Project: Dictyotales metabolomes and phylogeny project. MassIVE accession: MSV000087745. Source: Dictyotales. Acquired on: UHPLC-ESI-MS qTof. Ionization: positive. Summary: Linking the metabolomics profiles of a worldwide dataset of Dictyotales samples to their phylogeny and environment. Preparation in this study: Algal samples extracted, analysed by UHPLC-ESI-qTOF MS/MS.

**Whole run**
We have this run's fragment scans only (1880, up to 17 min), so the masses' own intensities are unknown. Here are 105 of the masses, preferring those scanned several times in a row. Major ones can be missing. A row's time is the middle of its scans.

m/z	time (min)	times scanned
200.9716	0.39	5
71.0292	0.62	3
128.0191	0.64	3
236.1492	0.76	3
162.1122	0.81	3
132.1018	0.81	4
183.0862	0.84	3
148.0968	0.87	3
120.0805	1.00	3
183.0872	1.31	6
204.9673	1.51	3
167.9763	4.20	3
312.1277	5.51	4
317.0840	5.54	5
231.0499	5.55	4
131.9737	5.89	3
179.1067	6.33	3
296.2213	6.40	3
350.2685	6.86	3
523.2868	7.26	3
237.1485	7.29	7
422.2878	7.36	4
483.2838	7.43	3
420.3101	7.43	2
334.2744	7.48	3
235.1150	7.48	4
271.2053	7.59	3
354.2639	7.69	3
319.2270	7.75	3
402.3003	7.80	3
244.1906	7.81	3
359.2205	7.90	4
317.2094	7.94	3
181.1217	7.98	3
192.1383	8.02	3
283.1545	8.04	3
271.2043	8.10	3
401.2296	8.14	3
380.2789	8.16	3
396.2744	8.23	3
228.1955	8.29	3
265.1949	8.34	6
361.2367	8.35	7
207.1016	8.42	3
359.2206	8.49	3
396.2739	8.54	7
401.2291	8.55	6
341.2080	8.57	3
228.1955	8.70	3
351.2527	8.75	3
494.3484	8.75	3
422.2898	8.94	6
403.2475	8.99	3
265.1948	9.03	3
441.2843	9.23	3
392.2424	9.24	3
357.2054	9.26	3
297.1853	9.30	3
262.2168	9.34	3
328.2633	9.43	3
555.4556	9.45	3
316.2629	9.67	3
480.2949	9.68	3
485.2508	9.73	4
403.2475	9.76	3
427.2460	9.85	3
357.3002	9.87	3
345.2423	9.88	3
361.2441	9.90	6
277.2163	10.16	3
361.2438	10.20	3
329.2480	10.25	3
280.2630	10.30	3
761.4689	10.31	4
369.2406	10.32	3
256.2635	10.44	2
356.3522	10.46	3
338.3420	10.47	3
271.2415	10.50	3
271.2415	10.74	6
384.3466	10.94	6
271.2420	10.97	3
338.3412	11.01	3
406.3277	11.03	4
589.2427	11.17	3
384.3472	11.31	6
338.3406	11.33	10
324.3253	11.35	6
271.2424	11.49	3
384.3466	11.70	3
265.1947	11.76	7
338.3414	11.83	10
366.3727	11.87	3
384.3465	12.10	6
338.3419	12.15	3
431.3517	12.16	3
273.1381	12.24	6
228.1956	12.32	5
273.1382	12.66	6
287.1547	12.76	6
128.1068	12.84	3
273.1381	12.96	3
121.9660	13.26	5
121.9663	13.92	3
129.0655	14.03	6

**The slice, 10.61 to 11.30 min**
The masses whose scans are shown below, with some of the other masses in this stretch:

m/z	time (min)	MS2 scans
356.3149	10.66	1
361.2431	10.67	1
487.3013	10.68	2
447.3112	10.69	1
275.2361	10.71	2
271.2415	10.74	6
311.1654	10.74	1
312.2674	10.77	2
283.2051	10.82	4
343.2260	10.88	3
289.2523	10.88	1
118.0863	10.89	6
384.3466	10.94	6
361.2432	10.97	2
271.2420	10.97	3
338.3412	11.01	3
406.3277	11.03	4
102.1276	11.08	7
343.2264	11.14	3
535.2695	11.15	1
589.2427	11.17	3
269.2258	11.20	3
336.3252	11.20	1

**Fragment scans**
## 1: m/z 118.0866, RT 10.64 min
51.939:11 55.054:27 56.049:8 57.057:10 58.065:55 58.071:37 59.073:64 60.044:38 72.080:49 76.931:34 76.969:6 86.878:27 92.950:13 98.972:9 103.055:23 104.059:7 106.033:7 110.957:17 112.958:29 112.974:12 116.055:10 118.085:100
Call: Composition C5H12NO2+; not identified further. Confidence 0.98.
Peak assignments: m/z 118.085 precursor | m/z 72.080 C4H10N+ (CH2O2 lost) | m/z 60.044 C2H6NO+ (C3H6O lost) | m/z 58.065 C3H8N+ (C2H4O2 lost) | m/z 56.049 C3H6N+ (C2H6O2 lost) | m/z 55.054 C4H7+ (CH5NO2 lost)

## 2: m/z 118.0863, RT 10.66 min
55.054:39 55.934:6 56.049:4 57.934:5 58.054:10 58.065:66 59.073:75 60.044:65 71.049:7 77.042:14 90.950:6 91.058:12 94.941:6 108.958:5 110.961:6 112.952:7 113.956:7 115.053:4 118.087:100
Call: Composition C5H12NO2+; not identified further. Confidence 0.91.
Peak assignments: m/z 118.087 precursor | m/z 71.049 C4H7O+ (CH5NO lost) | m/z 60.044 C2H6NO+ (C3H6O lost) | m/z 58.065 C3H8N+ (C2H4O2 lost) | m/z 56.049 C3H6N+ (C2H6O2 lost) | m/z 55.054 C4H7+ (CH5NO2 lost)

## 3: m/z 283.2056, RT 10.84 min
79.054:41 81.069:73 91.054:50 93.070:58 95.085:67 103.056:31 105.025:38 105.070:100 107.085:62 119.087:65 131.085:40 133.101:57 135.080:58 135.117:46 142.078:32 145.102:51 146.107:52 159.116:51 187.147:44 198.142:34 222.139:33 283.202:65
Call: Small ions: 145.102 C11H13+, 135.117 C10H15+, 133.101 C10H13+, 119.087 C9H11+, 107.085 C8H11+, 105.070 C8H9+, 95.085 C7H11+, 93.070 C7H9+, 91.054 C7H7+, 79.054 C6H7+. No confident formula. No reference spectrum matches.

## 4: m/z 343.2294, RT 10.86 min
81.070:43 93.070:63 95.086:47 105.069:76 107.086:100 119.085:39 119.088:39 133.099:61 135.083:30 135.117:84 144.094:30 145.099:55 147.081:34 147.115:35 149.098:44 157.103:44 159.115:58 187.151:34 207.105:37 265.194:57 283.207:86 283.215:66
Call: Composition C22H31O3+; not identified further. Confidence 1.00.
Peak assignments: m/z 283.207 C20H27O+ (C2H4O2 lost) | m/z 265.194 C20H25+ (C2H6O3 lost) | m/z 147.081 C10H11O+ (C12H20O2 lost) | m/z 144.094 C11H12+• | m/z 135.117 C10H15+ | m/z 119.085 C9H11+ | m/z 107.086 C8H11+ | m/z 105.069 C8H9+ | m/z 95.086 C7H11+ | m/z 93.070 C7H9+ | m/z 81.070 C6H9+

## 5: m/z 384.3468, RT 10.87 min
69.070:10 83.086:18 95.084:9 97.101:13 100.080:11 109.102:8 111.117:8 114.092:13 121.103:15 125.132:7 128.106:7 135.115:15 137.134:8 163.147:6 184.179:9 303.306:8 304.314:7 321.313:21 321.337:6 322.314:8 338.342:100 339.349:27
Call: Ion C23H46NO3+, likely [M+H]+ of C23H45NO3; structure open. Confidence 0.99.
Peak assignments: m/z 338.342 C22H44NO+ (CH2O2 lost) | m/z 321.313 C22H41O+ (CH5NO2 lost) | m/z 303.306 C22H39+ | m/z 163.147 C12H19+ | m/z 128.106 C7H14NO+ | m/z 125.132 C9H17+ | m/z 114.092 C6H12NO+ | m/z 111.117 C8H15+ | m/z 109.102 C8H13+ | m/z 97.101 C7H13+ | m/z 83.086 C6H11+ | m/z 69.070 C5H9+

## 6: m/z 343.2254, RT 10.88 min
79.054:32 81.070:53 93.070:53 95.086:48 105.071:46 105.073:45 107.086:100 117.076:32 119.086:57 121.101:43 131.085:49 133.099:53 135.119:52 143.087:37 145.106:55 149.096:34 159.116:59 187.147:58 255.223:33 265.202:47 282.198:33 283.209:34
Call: Composition C22H31O3+; not identified further. Confidence 0.99.
Peak assignments: m/z 282.198 C20H26O+• | m/z 187.147 C14H19+ (C8H12O3 lost) | m/z 159.116 C12H15+ (C10H16O3 lost) | m/z 149.096 C10H13O+ (C12H18O2 lost) | m/z 131.085 C10H11+ | m/z 121.101 C9H13+ | m/z 119.086 C9H11+ | m/z 107.086 C8H11+ | m/z 105.071 C8H9+ | m/z 95.086 C7H11+ | m/z 93.070 C7H9+ | m/z 81.070 C6H9+ | m/z 79.054 C6H7+

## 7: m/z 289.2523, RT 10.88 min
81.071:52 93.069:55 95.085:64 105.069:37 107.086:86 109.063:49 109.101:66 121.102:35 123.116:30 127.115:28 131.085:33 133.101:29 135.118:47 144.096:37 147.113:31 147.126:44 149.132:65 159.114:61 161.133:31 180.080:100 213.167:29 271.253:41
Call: Composition C20H33O+; not identified further. Confidence 1.00.
Ranked candidates for C20H32O [M+H]+: 0.25 Ethylestrenol, CCC1(O)CCC2C3CCC4=CCCCC4C3CCC21C | 0.08 Bolenol, CCC1(O)CCC2C3CC=C4CCCCC4C3CCC21C | 0.67 not listed
Peak assignments: m/z 161.133 C12H17+ (C8H16O lost) | m/z 149.132 C11H17+ (C9H16O lost) | m/z 135.118 C10H15+ (C10H18O lost) | m/z 133.101 C10H13+ (C10H20O lost) | m/z 131.085 C10H11+ (C10H22O lost) | m/z 123.116 C9H15+ (C11H18O lost) | m/z 121.102 C9H13+ (C11H20O lost) | m/z 109.101 C8H13+ (C12H20O lost) | m/z 107.086 C8H11+ (C12H22O lost) | m/z 105.069 C8H9+ (C12H24O lost) | m/z 95.085 C7H11+ (C13H22O lost) | m/z 93.069 C7H9+ (C13H24O lost) | m/z 81.071 C6H9+

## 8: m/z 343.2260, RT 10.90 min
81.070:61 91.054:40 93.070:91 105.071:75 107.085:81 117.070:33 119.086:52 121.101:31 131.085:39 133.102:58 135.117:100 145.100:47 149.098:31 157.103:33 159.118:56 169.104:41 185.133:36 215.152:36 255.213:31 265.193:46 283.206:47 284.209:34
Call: Composition C22H31O3+; not identified further. Confidence 1.00.
Peak assignments: m/z 283.206 C20H27O+ (C2H4O2 lost) | m/z 265.193 C20H25+ (C2H6O3 lost) | m/z 185.133 C14H17+ (C8H14O3 lost) | m/z 159.118 C12H15+ (C10H16O3 lost) | m/z 135.117 C10H15+ | m/z 133.102 C10H13+ | m/z 131.085 C10H11+ | m/z 121.101 C9H13+ | m/z 119.086 C9H11+ | m/z 117.070 C9H9+ | m/z 107.085 C8H11+ | m/z 105.071 C8H9+ | m/z 93.070 C7H9+ | m/z 91.054 C7H7+ | m/z 81.070 C6H9+

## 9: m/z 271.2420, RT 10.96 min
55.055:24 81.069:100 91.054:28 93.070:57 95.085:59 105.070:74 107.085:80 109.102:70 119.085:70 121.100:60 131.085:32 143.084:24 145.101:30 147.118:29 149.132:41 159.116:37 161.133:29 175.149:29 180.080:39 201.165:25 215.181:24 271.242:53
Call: Composition C20H31+; not identified further. Confidence 1.00.
Peak assignments: m/z 271.242 precursor | m/z 215.181 C16H23+ (C4H8 lost) | m/z 161.133 C12H17+ (C8H14 lost) | m/z 159.116 C12H15+ (C8H16 lost) | m/z 149.132 C11H17+ (C9H14 lost) | m/z 147.118 C11H15+ (C9H16 lost) | m/z 145.101 C11H13+ (C9H18 lost) | m/z 143.084 C11H11+ (C9H20 lost) | m/z 131.085 C10H11+ (C10H20 lost) | m/z 121.100 C9H13+ (C11H18 lost) | m/z 119.085 C9H11+ (C11H20 lost) | m/z 109.102 C8H13+ (C12H18 lost) | m/z 107.085 C8H11+ (C12H20 lost) | m/z 105.070 C8H9+ (C12H22 lost) | m/z 95.085 C7H11+ (C13H20 lost) | m/z 93.070 C7H9+ (C13H22 lost) | m/z 91.054 C7H7+ (C13H24 lost) | m/z 81.069 C6H9+ (C14H22 lost) | m/z 55.055 C4H7+

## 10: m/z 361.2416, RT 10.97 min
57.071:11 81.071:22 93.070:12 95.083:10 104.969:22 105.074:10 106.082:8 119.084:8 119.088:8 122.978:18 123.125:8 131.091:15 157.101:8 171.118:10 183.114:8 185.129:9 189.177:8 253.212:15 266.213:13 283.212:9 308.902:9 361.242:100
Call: Small ions: 171.118 C13H15+, 157.101 C12H13+, 93.070 C7H9+, 81.071 C6H9+. No confident formula. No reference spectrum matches.

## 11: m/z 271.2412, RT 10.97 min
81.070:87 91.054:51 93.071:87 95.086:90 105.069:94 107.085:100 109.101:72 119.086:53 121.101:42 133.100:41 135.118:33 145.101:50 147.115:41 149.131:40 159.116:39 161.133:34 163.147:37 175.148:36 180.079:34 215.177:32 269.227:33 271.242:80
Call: Composition C20H31+; not identified further. Confidence 1.00.
Peak assignments: m/z 271.242 precursor | m/z 175.148 C13H19+ (C7H12 lost) | m/z 163.147 C12H19+ (C8H12 lost) | m/z 161.133 C12H17+ (C8H14 lost) | m/z 159.116 C12H15+ (C8H16 lost) | m/z 145.101 C11H13+ (C9H18 lost) | m/z 135.118 C10H15+ (C10H16 lost) | m/z 133.100 C10H13+ (C10H18 lost) | m/z 121.101 C9H13+ (C11H18 lost) | m/z 119.086 C9H11+ (C11H20 lost) | m/z 109.101 C8H13+ (C12H18 lost) | m/z 107.085 C8H11+ (C12H20 lost) | m/z 105.069 C8H9+ (C12H22 lost) | m/z 95.086 C7H11+ (C13H20 lost) | m/z 91.054 C7H7+ (C13H24 lost) | m/z 81.070 C6H9+ (C14H22 lost)

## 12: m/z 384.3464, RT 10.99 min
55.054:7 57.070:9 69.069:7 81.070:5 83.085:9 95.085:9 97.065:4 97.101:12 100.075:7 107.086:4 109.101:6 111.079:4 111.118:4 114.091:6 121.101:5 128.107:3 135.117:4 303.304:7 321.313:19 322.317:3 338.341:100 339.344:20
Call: Ion C23H46NO3+, likely [M+H]+ of C23H45NO3; structure open. Confidence 0.99.
Peak assignments: m/z 338.341 C22H44NO+ (CH2O2 lost) | m/z 321.313 C22H41O+ (CH5NO2 lost) | m/z 303.304 C22H39+ | m/z 135.117 C10H15+ | m/z 121.101 C9H13+ | m/z 114.091 C6H12NO+ | m/z 111.079 C7H11O+ | m/z 109.101 C8H13+ | m/z 100.075 C5H10NO+ | m/z 97.101 C7H13+ | m/z 95.085 C7H11+ | m/z 83.085 C6H11+ | m/z 81.070 C6H9+ | m/z 69.069 C5H9+ | m/z 57.070 C4H9+ | m/z 55.054 C4H7+

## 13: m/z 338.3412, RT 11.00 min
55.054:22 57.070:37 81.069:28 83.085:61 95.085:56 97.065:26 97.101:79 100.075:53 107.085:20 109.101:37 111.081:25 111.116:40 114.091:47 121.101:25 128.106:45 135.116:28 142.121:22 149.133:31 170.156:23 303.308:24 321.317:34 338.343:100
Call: Composition C22H44NO+; not identified further. Confidence 1.00. Likely class: Fatty Acyls.
Peak assignments: m/z 338.343 precursor | m/z 321.317 C22H41O+ (NH3 lost) | m/z 149.133 C11H17+ | m/z 142.121 C8H16NO+ (C14H28 lost) | m/z 135.116 C10H15+ | m/z 128.106 C7H14NO+ | m/z 121.101 C9H13+ | m/z 114.091 C6H12NO+ | m/z 111.116 C8H15+ | m/z 111.081 C7H11O+ | m/z 109.101 C8H13+ | m/z 107.085 C8H11+ | m/z 100.075 C5H10NO+ | m/z 97.101 C7H13+ | m/z 97.065 C6H9O+ | m/z 95.085 C7H11+ | m/z 83.085 C6H11+ | m/z 81.069 C6H9+ | m/z 57.070 C4H9+ | m/z 55.054 C4H7+

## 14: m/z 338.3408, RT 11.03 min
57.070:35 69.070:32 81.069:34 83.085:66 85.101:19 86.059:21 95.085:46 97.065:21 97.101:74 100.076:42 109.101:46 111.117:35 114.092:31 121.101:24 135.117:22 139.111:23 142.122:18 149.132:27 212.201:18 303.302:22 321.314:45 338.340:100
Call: Composition C22H44NO+; not identified further. Confidence 0.98. Likely class: Fatty Acyls.
Peak assignments: m/z 338.340 precursor | m/z 321.314 C22H41O+ (NH3 lost) | m/z 303.302 C22H39+ (H2O + NH3 lost) | m/z 212.201 C13H26NO+ (C9H18 lost) | m/z 149.132 C11H17+ | m/z 142.122 C8H16NO+ (C14H28 lost) | m/z 139.111 C9H15O+ (C13H29N lost) | m/z 135.117 C10H15+ | m/z 121.101 C9H13+ | m/z 114.092 C6H12NO+ | m/z 111.117 C8H15+ | m/z 109.101 C8H13+ | m/z 100.076 C5H10NO+ | m/z 97.101 C7H13+ | m/z 97.065 C6H9O+ | m/z 95.085 C7H11+ | m/z 86.059 C4H8NO+ | m/z 85.101 C6H13+ | m/z 83.085 C6H11+ | m/z 81.069 C6H9+ | m/z 69.070 C5H9+ | m/z 57.070 C4H9+

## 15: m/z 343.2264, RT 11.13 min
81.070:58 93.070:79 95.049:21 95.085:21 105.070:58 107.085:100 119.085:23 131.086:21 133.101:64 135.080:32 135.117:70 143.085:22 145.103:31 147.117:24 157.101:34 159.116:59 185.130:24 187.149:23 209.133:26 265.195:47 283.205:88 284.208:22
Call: Composition C22H31O3+; not identified further. Confidence 1.00.
Peak assignments: m/z 283.205 C20H27O+ (C2H4O2 lost) | m/z 265.195 C20H25+ (C2H6O3 lost) | m/z 209.133 C16H17+ (C6H14O3 lost) | m/z 159.116 C12H15+ (C10H16O3 lost) | m/z 157.101 C12H13+ (C10H18O3 lost) | m/z 147.117 C11H15+ (C11H16O3 lost) | m/z 143.085 C11H11+ | m/z 135.117 C10H15+ | m/z 135.080 C9H11O+ | m/z 133.101 C10H13+ | m/z 131.086 C10H11+ | m/z 119.085 C9H11+ | m/z 107.085 C8H11+ | m/z 105.070 C8H9+ | m/z 95.085 C7H11+ | m/z 95.049 C6H7O+ | m/z 93.070 C7H9+ | m/z 81.070 C6H9+

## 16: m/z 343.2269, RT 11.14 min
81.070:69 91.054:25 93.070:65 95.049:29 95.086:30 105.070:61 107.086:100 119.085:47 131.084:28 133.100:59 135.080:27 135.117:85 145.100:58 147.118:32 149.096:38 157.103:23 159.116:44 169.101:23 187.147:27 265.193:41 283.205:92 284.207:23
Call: Composition C22H31O3+; not identified further. Confidence 1.00.
Peak assignments: m/z 283.205 C20H27O+ (C2H4O2 lost) | m/z 265.193 C20H25+ (C2H6O3 lost) | m/z 187.147 C14H19+ (C8H12O3 lost) | m/z 169.101 C13H13+ (C9H18O3 lost) | m/z 159.116 C12H15+ (C10H16O3 lost) | m/z 149.096 C10H13O+ (C12H18O2 lost) | m/z 147.118 C11H15+ (C11H16O3 lost) | m/z 145.100 C11H13+ (C11H18O3 lost) | m/z 135.117 C10H15+ | m/z 135.080 C9H11O+ | m/z 133.100 C10H13+ | m/z 131.084 C10H11+ | m/z 119.085 C9H11+ | m/z 107.086 C8H11+ | m/z 105.070 C8H9+ | m/z 95.086 C7H11+ | m/z 95.049 C6H7O+ | m/z 93.070 C7H9+ | m/z 91.054 C7H7+ | m/z 81.070 C6H9+

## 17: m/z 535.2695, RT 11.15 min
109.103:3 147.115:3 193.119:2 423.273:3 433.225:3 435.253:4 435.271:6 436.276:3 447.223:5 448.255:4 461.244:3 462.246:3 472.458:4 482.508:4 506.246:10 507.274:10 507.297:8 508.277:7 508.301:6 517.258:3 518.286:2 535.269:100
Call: Mass differences fit H2O to 517.258, CO to 507.274. No confident formula. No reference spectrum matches.

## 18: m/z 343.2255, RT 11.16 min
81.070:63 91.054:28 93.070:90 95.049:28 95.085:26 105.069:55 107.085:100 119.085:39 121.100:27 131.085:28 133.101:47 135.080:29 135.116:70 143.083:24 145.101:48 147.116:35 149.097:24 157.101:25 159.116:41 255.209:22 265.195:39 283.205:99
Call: Composition C22H31O3+; not identified further. Confidence 1.00.
Peak assignments: m/z 283.205 C20H27O+ (C2H4O2 lost) | m/z 265.195 C20H25+ (C2H6O3 lost) | m/z 255.209 C19H27+ (C3H4O3 lost) | m/z 159.116 C12H15+ (C10H16O3 lost) | m/z 157.101 C12H13+ (C10H18O3 lost) | m/z 149.097 C10H13O+ (C12H18O2 lost) | m/z 147.116 C11H15+ (C11H16O3 lost) | m/z 145.101 C11H13+ (C11H18O3 lost) | m/z 135.116 C10H15+ | m/z 135.080 C9H11O+ | m/z 133.101 C10H13+ | m/z 131.085 C10H11+ | m/z 121.100 C9H13+ | m/z 119.085 C9H11+ | m/z 107.085 C8H11+ | m/z 105.069 C8H9+ | m/z 95.085 C7H11+ | m/z 95.049 C6H7O+ | m/z 93.070 C7H9+ | m/z 91.054 C7H7+ | m/z 81.070 C6H9+

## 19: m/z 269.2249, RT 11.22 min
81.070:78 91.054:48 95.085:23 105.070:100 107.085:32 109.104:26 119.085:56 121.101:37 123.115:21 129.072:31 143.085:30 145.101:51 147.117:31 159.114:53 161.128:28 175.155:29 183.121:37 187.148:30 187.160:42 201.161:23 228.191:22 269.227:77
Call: Composition C20H29+; not identified further.

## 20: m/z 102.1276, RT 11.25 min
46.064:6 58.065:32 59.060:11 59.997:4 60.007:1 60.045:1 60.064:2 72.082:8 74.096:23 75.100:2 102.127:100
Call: Likely Triethylamine, CCN(CC)CC (C6H15N, [M+H]+). Confidence 0.82. Likely class: Organonitrogen compounds.
Ranked candidates for C6H15N [M+H]+: 0.82 Triethylamine, CCN(CC)CC | 0.18 not listed
Peak assignments: m/z 102.127 precursor | m/z 74.096 C4H12N+ (C2H4 lost) | m/z 72.082 C4H10N+ (C2H6 lost) | m/z 58.065 C3H8N+ (C3H8 lost) | m/z 46.064 C2H8N+ (C4H8 lost)

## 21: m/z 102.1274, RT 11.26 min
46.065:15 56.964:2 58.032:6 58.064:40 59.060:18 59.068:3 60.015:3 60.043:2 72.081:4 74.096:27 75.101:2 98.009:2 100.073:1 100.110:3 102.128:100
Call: Tentatively Triethylamine, CCN(CC)CC (C6H15N, [M+H]+). Confidence 0.61. Likely class: Organonitrogen compounds. A better scan would help confirm this.
Ranked candidates for C6H15N [M+H]+: 0.61 Triethylamine, CCN(CC)CC | 0.39 not listed
Peak assignments: m/z 102.128 precursor | m/z 74.096 C4H12N+ (C2H4 lost) | m/z 72.081 C4H10N+ (C2H6 lost) | m/z 58.064 C3H8N+ (C3H8 lost) | m/z 46.065 C2H8N+ (C4H8 lost)

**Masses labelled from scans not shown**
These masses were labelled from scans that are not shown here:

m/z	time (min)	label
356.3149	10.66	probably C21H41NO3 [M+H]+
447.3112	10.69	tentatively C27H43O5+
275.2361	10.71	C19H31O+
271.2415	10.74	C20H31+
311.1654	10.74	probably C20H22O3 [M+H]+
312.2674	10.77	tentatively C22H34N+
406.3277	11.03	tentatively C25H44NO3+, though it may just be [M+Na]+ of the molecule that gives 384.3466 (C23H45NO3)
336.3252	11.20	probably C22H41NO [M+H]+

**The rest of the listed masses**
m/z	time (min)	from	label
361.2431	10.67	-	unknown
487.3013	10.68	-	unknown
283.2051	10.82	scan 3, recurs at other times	unknown (perhaps background, or a peak's tail)
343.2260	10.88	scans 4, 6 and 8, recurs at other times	C22H31O3+ (perhaps background, or a peak's tail)
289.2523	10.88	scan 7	C20H33O+
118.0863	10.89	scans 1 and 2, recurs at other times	C5H12NO2+ (perhaps background, or a peak's tail)
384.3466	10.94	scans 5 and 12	probably C23H45NO3 [M+H]+
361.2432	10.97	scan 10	unknown
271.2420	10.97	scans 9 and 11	C20H31+
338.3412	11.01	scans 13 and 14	C22H44NO+
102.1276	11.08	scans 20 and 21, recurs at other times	likely Triethylamine, C6H15N [M+H]+, usually a lab contaminant (perhaps background, or a peak's tail)
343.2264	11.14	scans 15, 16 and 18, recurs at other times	C22H31O3+ (perhaps background, or a peak's tail)
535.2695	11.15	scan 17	unknown
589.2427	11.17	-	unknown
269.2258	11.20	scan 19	probably C20H29+